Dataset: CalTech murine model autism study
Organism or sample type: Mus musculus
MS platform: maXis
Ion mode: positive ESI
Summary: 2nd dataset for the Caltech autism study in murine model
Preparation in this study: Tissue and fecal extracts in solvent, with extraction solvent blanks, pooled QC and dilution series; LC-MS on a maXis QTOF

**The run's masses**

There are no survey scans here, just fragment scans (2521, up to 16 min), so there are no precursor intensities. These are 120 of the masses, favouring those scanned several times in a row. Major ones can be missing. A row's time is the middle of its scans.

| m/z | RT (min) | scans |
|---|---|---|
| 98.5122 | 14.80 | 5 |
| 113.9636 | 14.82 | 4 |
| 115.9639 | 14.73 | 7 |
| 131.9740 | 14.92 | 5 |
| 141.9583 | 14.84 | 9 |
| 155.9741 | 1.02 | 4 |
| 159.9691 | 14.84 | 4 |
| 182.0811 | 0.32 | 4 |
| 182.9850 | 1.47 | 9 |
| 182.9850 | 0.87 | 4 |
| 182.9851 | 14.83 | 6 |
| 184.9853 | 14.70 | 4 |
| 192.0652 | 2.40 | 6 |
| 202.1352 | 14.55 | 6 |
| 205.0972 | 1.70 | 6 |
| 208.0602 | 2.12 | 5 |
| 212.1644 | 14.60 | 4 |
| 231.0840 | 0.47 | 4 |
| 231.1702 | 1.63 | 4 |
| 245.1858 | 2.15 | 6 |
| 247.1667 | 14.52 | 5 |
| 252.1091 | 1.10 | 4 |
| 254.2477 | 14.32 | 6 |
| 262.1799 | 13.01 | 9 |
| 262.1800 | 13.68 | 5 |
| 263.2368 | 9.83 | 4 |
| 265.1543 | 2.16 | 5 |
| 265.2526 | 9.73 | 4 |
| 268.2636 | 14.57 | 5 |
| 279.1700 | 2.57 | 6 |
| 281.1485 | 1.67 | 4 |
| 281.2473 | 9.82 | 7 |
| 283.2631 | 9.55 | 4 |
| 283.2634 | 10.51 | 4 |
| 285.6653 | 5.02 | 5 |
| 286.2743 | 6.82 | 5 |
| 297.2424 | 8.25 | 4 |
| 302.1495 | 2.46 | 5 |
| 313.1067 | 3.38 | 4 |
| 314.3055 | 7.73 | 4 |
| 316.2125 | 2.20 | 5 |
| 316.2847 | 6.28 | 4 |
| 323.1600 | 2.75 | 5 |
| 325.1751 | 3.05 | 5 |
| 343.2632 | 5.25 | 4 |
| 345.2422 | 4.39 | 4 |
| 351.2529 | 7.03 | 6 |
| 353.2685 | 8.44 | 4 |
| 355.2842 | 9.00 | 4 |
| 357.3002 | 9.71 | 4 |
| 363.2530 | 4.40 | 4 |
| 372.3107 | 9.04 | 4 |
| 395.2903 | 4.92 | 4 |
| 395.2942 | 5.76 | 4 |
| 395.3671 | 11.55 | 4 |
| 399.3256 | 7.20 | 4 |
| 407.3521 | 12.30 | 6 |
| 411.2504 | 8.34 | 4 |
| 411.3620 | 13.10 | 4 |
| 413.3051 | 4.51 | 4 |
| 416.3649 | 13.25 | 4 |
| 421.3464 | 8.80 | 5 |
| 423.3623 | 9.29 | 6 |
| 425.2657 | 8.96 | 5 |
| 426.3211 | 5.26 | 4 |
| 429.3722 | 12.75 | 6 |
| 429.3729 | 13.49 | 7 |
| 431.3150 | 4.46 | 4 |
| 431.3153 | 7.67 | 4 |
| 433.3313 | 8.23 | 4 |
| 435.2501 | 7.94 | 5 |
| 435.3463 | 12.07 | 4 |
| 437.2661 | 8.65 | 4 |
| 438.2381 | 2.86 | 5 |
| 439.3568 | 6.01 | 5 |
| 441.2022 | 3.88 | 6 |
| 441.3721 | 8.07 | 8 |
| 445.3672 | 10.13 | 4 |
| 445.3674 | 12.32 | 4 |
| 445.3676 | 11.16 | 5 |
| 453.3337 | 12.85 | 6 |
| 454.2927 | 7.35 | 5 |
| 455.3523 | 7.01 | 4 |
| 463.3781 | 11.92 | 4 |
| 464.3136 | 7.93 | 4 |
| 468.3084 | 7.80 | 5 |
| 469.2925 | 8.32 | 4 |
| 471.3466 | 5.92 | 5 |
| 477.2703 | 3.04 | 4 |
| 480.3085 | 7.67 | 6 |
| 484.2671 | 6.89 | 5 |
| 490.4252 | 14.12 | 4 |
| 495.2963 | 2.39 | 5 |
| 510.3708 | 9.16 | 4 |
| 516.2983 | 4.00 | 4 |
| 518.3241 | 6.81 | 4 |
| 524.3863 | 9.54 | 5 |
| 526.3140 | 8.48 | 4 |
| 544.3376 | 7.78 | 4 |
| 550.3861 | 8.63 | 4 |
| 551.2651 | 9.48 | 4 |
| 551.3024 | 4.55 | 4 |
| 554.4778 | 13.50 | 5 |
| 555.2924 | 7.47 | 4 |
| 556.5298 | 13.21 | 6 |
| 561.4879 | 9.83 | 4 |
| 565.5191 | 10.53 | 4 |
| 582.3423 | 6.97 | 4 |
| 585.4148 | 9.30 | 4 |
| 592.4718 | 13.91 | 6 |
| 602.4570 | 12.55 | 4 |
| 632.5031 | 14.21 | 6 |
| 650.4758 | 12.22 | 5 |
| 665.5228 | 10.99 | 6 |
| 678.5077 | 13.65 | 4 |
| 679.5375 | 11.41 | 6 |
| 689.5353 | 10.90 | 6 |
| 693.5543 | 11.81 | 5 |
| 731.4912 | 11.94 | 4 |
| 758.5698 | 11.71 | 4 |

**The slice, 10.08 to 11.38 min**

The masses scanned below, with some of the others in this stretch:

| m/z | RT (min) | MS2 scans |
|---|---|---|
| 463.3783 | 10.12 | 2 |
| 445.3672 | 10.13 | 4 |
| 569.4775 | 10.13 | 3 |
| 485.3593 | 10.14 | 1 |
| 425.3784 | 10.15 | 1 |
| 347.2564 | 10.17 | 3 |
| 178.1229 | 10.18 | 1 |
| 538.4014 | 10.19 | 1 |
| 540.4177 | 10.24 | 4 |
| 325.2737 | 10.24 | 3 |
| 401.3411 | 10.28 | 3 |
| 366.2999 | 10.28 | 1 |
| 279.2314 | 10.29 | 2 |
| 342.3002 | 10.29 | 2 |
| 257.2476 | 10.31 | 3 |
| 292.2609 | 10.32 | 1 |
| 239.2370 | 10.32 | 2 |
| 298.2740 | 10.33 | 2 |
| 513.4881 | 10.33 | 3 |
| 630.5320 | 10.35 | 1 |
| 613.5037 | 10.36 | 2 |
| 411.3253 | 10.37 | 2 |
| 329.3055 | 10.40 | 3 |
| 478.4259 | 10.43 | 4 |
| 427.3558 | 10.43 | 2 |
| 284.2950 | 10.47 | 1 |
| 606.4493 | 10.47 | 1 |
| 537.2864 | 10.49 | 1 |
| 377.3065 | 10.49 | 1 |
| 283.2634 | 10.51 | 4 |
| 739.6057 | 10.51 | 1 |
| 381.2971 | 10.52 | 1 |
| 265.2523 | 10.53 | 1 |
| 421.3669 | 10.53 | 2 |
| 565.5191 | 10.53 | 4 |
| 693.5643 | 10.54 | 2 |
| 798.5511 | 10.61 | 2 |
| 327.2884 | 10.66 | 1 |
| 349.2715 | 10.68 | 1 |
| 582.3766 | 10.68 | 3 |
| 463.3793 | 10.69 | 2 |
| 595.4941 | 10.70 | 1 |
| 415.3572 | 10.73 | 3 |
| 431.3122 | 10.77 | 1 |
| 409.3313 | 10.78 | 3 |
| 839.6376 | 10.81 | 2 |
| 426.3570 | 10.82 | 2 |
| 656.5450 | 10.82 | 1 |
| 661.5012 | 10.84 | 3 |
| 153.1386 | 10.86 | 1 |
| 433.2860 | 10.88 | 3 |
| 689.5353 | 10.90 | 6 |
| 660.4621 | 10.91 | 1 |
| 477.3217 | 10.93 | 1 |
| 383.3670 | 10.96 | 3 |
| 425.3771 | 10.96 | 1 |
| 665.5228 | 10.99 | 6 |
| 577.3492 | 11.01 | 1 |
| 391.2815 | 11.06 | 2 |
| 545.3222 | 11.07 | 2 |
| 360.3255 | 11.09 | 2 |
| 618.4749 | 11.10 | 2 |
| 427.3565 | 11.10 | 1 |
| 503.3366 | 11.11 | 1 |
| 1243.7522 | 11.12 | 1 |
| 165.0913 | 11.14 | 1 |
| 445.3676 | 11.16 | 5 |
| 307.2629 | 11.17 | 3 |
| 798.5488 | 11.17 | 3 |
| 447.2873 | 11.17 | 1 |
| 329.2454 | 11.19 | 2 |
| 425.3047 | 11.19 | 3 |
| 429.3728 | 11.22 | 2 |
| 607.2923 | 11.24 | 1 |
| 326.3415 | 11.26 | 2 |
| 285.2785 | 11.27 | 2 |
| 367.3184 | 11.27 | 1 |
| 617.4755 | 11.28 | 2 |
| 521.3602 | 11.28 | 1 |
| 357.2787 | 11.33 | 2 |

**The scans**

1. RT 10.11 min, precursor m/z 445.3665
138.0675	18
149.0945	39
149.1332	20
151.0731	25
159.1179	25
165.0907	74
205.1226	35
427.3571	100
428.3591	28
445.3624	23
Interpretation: Tentative composition C29H49O3+.
Annotated peaks: m/z 445.3624 C29H49O3+ precursor; m/z 427.3571 C29H47O2+ (loss of H2O); m/z 205.1226 C13H17O2+; m/z 165.0907 C10H13O2+; m/z 149.1332 C11H17+; m/z 138.0675 C8H10O2+•

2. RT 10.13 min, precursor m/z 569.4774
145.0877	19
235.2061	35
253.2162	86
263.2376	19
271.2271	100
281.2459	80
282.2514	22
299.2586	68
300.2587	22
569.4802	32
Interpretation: Tentative composition C34H65O6+.
Annotated peaks: m/z 569.4802 C34H65O6+ precursor; m/z 299.2586 C18H35O3+; m/z 281.2459 C18H33O2+; m/z 271.2271 C16H31O3+; m/z 263.2376 C18H31O+; m/z 253.2162 C16H29O2+; m/z 235.2061 C16H27O+

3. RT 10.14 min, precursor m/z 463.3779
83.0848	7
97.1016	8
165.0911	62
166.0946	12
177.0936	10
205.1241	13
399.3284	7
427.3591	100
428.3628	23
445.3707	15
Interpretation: Tentative composition C29H51O4+. Another ion of the same compound would help confirm this.

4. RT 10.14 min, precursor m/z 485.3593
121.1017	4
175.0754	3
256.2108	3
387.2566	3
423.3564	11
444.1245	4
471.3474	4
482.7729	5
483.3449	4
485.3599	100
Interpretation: Ion formula C29H50NaO4+; adduct and structure open. Another ion of the same compound would help confirm this.

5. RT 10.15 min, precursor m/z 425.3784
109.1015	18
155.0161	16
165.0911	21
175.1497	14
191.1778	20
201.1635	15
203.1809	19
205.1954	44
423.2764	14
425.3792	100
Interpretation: Tentative composition C30H49O+.

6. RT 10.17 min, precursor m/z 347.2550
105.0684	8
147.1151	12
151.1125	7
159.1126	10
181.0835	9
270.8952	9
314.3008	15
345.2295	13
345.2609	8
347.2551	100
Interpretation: Tentative composition C20H36NaO3+. Another ion of the same compound would help confirm this.

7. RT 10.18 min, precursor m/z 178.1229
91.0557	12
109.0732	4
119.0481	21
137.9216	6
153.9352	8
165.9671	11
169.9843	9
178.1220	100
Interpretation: Ion formula C11H16NO+; adduct and structure open. A better scan would help confirm this.

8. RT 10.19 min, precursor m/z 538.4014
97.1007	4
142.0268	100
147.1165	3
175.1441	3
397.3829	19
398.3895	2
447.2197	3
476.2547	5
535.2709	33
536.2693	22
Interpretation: [M+H]+ of C31H56NO4P; probably CCC(CCC(C)C1CCC2C3CC=C4CC(OP(=O)(O)OCCN)CCC4(C)C3CCC12C)C(C)C or a near isomer.
Structure candidates for C31H56NO4P [M+H]+, most likely first: CCC(CCC(C)C1CCC2C3CC=C4CC(OP(=O)(O)OCCN)CCC4(C)C3CCC12C)C(C)C (0.38); something else (0.62)
Annotated peaks: m/z 397.3829 C29H49+; m/z 142.0268 C2H9NO4P+

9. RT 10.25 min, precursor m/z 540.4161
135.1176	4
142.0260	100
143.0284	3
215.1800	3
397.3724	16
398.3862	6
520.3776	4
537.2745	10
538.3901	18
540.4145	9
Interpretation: Ion C31H59NO4P+, likely [M+H]+ of C31H58NO4P; structure open. A better scan would help confirm this.
Structure candidates for C31H58NO4P [M+H]+, most likely first: CCC(CCC(C)C1CCC2C3CCC4CC(OP(=O)(O)OCCN)CCC4(C)C3CCC12C)C(C)C (0.32); something else (0.68)
Annotated peaks: m/z 540.4145 C31H59NO4P+ precursor; m/z 142.0260 C2H9NO4P+

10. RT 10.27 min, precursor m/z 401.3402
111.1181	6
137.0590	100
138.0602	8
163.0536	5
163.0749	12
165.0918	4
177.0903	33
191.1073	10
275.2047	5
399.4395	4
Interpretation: Ion C27H45O2+, likely [M+H]+ of C27H44O2; structure open. A better scan would help confirm this.
Structure candidates for C27H44O2 [M+H]+, most likely first: CC(=CCCC(C)CCCC1(C)CCc2cc(O)cc(C)c2O1)CCCC(C)C (0.29); C=C(CCCC(C)CCCC(C)CCCC(C)C)CCC1=CC(=O)C=C(C)C1=O (0.04); something else (0.67)
Annotated peaks: m/z 177.0903 C11H13O2+; m/z 163.0749 C10H11O2+; m/z 137.0590 C8H9O2+

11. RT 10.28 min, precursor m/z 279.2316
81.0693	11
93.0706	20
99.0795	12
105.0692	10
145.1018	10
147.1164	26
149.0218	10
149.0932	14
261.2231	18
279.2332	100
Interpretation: Low-mass fragments fit 147.1164 C11H15+, 105.0692 C8H9+, 81.0693 C6H9+. No formula scored well. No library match.

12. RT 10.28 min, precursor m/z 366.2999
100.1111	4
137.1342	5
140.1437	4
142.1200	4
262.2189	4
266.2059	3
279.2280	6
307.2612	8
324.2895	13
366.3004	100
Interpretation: Ion formula C22H40NO3+; adduct and structure open.

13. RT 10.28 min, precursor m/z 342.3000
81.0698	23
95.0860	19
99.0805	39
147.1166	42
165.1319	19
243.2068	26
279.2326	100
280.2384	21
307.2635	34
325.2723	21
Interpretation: Ion formula C20H40NO3+; adduct and structure open.

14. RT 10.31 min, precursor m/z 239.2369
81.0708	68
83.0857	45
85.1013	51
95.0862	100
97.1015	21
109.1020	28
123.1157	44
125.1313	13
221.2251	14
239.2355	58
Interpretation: Ion C16H31O+, likely [M+H-H2O]+ of C16H32O2; structure open. Likely class: Fatty Acyls. A better scan would help confirm this.
Structure candidates for C16H32O2 [M+H-H2O]+, most likely first: Palmitic acid, CCCCCCCCCCCCCCCC(=O)O (0.42); 2,3-dimethyltetradecanoic acid, CCCCCCCCCCCC(C)C(C)C(=O)O (0.03); something else (0.55)
Annotated peaks: m/z 239.2355 C16H31O+ precursor; m/z 221.2251 C16H29+ (loss of H2O); m/z 125.1313 C9H17+; m/z 123.1157 C9H15+; m/z 97.1015 C7H13+; m/z 95.0862 C7H11+; m/z 85.1013 C6H13+; m/z 83.0857 C6H11+

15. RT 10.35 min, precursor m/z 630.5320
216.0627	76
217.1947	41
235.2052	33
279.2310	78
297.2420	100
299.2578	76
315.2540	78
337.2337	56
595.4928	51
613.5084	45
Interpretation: Tentative composition C36H72NO7+.
Annotated peaks: m/z 595.4928 C36H67O6+ (loss of H2O + NH3); m/z 315.2540 C21H33NO+•; m/z 299.2578 C18H35O3+; m/z 297.2420 C18H33O3+; m/z 279.2310 C18H31O2+; m/z 235.2052 C16H27O+; m/z 217.1947 C16H25+; m/z 216.0627 C9H12O6+•

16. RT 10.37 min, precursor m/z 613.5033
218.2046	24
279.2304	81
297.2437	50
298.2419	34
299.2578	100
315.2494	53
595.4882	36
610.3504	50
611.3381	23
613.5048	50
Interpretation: Tentative composition C36H69O7+.

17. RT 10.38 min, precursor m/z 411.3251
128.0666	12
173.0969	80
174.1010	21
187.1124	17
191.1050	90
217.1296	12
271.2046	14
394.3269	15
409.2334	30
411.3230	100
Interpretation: Ion formula C28H43O2+; adduct and structure open.

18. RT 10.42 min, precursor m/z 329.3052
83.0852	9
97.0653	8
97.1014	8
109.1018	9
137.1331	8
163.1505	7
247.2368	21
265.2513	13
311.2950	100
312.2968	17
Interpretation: Ion formula C20H41O3+; adduct and structure open. A better scan would help confirm this.
Structure candidates for C20H40O3 [M+H]+, most likely first: omega-hydroxy-3,7,11,15-tetramethyl-hexadecanoate, CC(CO)CCCC(C)CCCC(C)CCCC(C)CC(=O)O (0.17); Glycol stearate, CCCCCCCCCCCCCCCCCC(=O)OCCO (0.16); 3-hydroxyeicosanoate, CCCCCCCCCCCCCCCCCC(O)CC(=O)O (0.05); something else (0.62)
Annotated peaks: m/z 311.2950 C20H39O2+ (loss of H2O); m/z 265.2513 C18H33O+; m/z 137.1331 C10H17+; m/z 109.1018 C8H13+; m/z 97.1014 C7H13+; m/z 97.0653 C6H9O+; m/z 83.0852 C6H11+

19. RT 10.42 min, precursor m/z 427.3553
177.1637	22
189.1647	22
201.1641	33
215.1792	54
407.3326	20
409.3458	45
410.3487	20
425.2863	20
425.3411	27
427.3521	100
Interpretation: Tentative formulas, best first: C29H47O2+, score 0.72. Assuming C29H47O2+: fragments: 409.3458 C29H45O+, 215.1792 C16H23+, 201.1641 C15H21+, 177.1637 C13H21+. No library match.

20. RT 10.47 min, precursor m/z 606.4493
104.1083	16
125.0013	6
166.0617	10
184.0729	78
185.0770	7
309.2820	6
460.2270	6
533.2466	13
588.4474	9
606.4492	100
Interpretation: Likely the lipid LPC 24:1 (C32H64NO7P, [M+H]+).
Annotated peaks: m/z 606.4492 C32H65NO7P+ precursor; m/z 184.0729 C5H15NO4P+; m/z 166.0617 C5H13NO3P+

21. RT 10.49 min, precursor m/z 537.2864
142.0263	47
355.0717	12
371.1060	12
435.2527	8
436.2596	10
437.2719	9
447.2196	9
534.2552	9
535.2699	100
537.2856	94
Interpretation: Tentative composition C33H37N4O3+. A better scan would help confirm this.

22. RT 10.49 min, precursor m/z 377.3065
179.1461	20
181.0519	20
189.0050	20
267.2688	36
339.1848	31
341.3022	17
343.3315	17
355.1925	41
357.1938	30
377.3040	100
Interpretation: Tentative composition C24H41O3+. A better scan would help confirm this. Some main peaks are unassigned, so the spectrum may be mixed.

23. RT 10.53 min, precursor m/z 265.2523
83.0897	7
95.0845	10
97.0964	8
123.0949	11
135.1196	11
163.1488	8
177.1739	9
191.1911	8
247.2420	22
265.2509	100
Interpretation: Ion formula C18H33O+; adduct and structure open.

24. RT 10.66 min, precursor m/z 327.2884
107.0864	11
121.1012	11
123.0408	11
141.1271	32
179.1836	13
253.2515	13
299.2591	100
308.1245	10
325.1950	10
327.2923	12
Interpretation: Tentative composition C20H39O3+.

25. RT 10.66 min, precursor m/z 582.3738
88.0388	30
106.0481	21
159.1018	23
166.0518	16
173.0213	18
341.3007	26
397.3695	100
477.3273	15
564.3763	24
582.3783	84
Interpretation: Tentative composition C28H57NO9P+. A better scan would help confirm this.

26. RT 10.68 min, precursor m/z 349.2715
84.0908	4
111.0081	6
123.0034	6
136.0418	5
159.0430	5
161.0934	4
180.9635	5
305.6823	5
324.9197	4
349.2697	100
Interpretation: Tentative composition C20H38NaO3+. Another ion of the same compound would help confirm this.

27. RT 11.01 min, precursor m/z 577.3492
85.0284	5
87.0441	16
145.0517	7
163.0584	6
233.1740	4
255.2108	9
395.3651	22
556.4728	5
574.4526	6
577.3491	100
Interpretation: Tentative composition C34H50NaO6+. Another ion of the same compound would help confirm this.

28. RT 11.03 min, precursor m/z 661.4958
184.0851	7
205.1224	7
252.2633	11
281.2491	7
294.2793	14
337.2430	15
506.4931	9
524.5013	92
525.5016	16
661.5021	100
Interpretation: No formula scored well. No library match.

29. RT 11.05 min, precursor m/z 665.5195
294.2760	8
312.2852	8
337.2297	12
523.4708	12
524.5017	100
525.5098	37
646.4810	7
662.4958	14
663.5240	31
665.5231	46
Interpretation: Ion C35H74N2O7P+, likely [M+H]+ of C35H73N2O7P; structure open. A better scan would help confirm this.
Annotated peaks: m/z 665.5231 C35H74N2O7P+ precursor; m/z 524.5017 C33H66NO3+; m/z 523.4708 C33H63O4+

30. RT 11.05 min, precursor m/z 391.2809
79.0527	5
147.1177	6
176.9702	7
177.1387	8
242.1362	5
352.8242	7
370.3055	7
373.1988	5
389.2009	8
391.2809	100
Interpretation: Tentative composition C22H40NaO4+. Another ion of the same compound would help confirm this.

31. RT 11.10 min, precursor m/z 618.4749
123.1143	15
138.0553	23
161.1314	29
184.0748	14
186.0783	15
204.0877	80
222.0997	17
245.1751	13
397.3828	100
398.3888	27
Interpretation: Tentative composition C37H64NO6+. A better scan would help confirm this.
Annotated peaks: m/z 397.3828 C29H49+; m/z 245.1751 C13H25O4+; m/z 184.0748 C12H10NO+; m/z 161.1314 C12H17+; m/z 138.0553 C7H8NO2+

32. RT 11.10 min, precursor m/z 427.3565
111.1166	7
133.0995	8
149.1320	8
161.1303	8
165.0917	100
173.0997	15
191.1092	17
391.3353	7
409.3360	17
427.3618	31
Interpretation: Tentative composition C29H47O2+.
Structure candidates for C29H46O2 [M+H]+, most likely first: CC(C)=CCCC(C)=CCCC(C)CCCC1(C)CCc2c(C)c(O)c(C)c(C)c2O1 (0.19); something else (0.81)
Annotated peaks: m/z 391.3353 C29H43+ (loss of 2 H2O); m/z 165.0917 C10H13O2+; m/z 149.1320 C11H17+; m/z 111.1166 C8H15+

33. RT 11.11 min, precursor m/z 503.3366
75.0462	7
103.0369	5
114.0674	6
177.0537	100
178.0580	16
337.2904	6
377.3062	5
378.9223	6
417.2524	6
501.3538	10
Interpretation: Tentative composition C30H47O6+.
Annotated peaks: m/z 177.0537 C10H9O3+

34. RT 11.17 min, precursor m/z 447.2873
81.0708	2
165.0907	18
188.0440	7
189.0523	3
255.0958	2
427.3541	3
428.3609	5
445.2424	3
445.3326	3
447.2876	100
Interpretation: Tentative composition C28H40NaO3+. Another ion of the same compound would help confirm this.
Annotated peaks: m/z 447.2876 C28H40NaO3+ precursor; m/z 189.0523 C9H10NaO3+; m/z 188.0440 C9H9NaO3+•; m/z 165.0907 C10H13O2+

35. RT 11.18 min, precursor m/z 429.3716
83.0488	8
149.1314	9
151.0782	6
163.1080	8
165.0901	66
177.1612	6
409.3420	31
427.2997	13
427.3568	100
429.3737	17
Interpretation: Tentative composition C29H49O2+.

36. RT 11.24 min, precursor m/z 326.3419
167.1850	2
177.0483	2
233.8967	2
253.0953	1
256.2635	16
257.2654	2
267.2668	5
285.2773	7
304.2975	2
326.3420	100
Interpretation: [M+H]+ of C21H43NO; probably amylamine-C16:0, CCCCCCCCCCCCCCCC(=O)NCCCCC or a near isomer.
Annotated peaks: m/z 326.3420 C21H44NO+ precursor; m/z 267.2668 C18H35O+ (loss of C3H9N); m/z 256.2635 C16H34NO+ (loss of C5H10)

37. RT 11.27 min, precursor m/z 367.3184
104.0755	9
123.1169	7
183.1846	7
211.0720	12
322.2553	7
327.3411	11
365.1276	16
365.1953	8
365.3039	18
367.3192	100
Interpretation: Ion formula C21H44NaO3+; adduct and structure open. Another ion of the same compound would help confirm this.

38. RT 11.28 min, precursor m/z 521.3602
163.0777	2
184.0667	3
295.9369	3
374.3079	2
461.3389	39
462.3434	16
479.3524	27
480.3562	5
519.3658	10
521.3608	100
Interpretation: Ion C32H50NaO4+, likely [M+Na]+ of C32H50O4; structure open.
Structure candidates for C32H50O4 [M+Na]+, most likely first: CC(=O)OC1CCC2(C)C(CCC3(C)C2CC=C2C4CC(C)(C)CCC4(C)CCC23C)C1(C)C(=O)O (0.10); something else (0.90)
Annotated peaks: m/z 521.3608 C32H50NaO4+ precursor; m/z 479.3524 C32H47O3+; m/z 461.3389 C30H46NaO2+ (loss of C2H4O2)

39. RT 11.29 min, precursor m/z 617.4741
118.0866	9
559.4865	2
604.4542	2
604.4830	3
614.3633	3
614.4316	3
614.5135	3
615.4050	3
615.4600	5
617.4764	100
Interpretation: Tentative composition C36H66NaO6+. Another ion of the same compound would help confirm this.

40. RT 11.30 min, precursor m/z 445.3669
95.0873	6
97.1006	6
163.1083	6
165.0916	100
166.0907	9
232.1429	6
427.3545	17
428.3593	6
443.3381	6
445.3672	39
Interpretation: Ion C29H49O3+, likely [M+H]+ of C29H48O3; structure open.
Annotated peaks: m/z 445.3672 C29H49O3+ precursor; m/z 165.0916 C10H13O2+; m/z 97.1006 C7H13+

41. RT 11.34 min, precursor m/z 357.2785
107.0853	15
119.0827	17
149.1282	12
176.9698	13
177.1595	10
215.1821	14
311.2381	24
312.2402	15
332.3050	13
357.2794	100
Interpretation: Ion formula C24H37O2+; adduct and structure open.

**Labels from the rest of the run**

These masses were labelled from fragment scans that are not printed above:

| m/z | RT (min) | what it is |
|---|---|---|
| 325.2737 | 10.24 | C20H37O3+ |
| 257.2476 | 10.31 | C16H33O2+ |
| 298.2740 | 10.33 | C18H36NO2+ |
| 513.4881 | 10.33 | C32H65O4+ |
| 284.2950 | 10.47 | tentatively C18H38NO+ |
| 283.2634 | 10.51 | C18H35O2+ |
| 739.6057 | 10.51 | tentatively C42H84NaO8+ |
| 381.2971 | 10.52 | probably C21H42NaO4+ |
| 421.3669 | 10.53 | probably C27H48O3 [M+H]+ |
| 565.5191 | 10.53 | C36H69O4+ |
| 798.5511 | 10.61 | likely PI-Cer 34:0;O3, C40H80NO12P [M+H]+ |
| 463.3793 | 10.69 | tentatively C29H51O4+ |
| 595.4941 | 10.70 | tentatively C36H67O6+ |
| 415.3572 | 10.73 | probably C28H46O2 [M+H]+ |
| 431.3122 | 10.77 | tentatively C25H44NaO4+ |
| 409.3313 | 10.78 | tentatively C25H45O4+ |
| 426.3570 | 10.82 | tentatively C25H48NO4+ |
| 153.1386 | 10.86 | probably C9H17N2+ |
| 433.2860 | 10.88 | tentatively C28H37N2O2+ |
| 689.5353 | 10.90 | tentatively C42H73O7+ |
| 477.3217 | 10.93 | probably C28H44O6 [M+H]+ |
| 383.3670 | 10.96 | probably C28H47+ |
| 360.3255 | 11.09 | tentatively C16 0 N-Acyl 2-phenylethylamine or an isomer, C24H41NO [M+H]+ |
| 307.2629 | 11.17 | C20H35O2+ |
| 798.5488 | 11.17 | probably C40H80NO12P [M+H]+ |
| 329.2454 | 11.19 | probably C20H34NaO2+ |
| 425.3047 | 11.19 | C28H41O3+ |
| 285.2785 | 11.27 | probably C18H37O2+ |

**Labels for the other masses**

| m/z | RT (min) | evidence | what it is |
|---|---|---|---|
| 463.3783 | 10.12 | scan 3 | tentatively C29H51O4+ |
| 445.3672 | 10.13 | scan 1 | tentatively C29H49O3+ |
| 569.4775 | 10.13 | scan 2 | tentatively C34H65O6+ |
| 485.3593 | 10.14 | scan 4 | probably C29H50NaO4+ |
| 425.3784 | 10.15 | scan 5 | tentatively C30H49O+ |
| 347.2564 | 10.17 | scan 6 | tentatively C20H36NaO3+ |
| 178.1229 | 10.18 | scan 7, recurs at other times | probably C11H16NO+ (perhaps background, or a peak's tail) |
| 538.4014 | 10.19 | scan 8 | likely CCC(CCC(C)C1CCC2C3CC=C4CC(OP(=O)(O)OCCN)CCC4(C)C3CCC12C)C(C)C or an isomer, C31H56NO4P [M+H]+ |
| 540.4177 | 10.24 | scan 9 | probably C31H58NO4P [M+H]+ |
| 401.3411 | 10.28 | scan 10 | probably C27H44O2 [M+H]+ |
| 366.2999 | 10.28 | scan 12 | probably C22H40NO3+ |
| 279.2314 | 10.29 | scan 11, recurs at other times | unknown (perhaps background, or a peak's tail) |
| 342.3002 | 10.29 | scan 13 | probably C20H40NO3+ |
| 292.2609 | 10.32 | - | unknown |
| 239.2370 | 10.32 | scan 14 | probably C16H32O2 [M+H-H2O]+ |
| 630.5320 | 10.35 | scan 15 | tentatively C36H72NO7+ |
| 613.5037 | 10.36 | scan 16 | tentatively C36H69O7+ |
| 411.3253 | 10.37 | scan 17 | probably C28H43O2+ |
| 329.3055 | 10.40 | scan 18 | probably C20H41O3+ |
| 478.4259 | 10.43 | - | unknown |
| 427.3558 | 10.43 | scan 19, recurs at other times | unknown (perhaps background, or a peak's tail) |
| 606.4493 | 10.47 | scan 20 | likely LPC 24:1, C32H64NO7P [M+H]+ |
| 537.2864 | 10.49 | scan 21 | tentatively C33H37N4O3+ |
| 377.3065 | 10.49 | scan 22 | tentatively C24H41O3+ (the spectrum may be mixed) |
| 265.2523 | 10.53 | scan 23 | probably C18H33O+ |
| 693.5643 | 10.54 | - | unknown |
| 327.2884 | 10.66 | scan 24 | tentatively C20H39O3+ |
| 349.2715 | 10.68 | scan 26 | tentatively C20H38NaO3+ |
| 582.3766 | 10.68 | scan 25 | tentatively C28H57NO9P+ |
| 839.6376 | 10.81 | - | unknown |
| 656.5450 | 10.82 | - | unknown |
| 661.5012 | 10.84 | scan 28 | unknown |
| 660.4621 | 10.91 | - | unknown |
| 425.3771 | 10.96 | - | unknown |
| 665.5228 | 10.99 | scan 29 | probably C35H73N2O7P [M+H]+ |
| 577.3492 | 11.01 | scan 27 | tentatively C34H50NaO6+ |
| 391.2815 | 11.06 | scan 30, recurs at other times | tentatively C22H40NaO4+ (perhaps background, or a peak's tail) |
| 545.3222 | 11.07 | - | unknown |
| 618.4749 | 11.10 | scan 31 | tentatively C37H64NO6+ |
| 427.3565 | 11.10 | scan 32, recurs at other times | tentatively C29H47O2+ (perhaps background, or a peak's tail) |
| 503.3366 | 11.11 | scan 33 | tentatively C30H47O6+ |
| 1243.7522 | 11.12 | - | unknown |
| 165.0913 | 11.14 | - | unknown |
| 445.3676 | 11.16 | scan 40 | probably C29H48O3 [M+H]+ |
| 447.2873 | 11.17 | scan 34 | tentatively C28H40NaO3+ |
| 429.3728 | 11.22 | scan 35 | tentatively C29H49O2+ |
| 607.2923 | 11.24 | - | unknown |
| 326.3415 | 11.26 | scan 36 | likely amylamine-C16:0 or an isomer, C21H43NO [M+H]+, usually a lab contaminant |
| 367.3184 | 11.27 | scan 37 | probably C21H44NaO3+ |
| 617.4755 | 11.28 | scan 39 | tentatively C36H66NaO6+ |
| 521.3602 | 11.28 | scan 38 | probably C32H50O4 [M+Na]+ |
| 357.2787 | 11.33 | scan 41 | probably C24H37O2+ |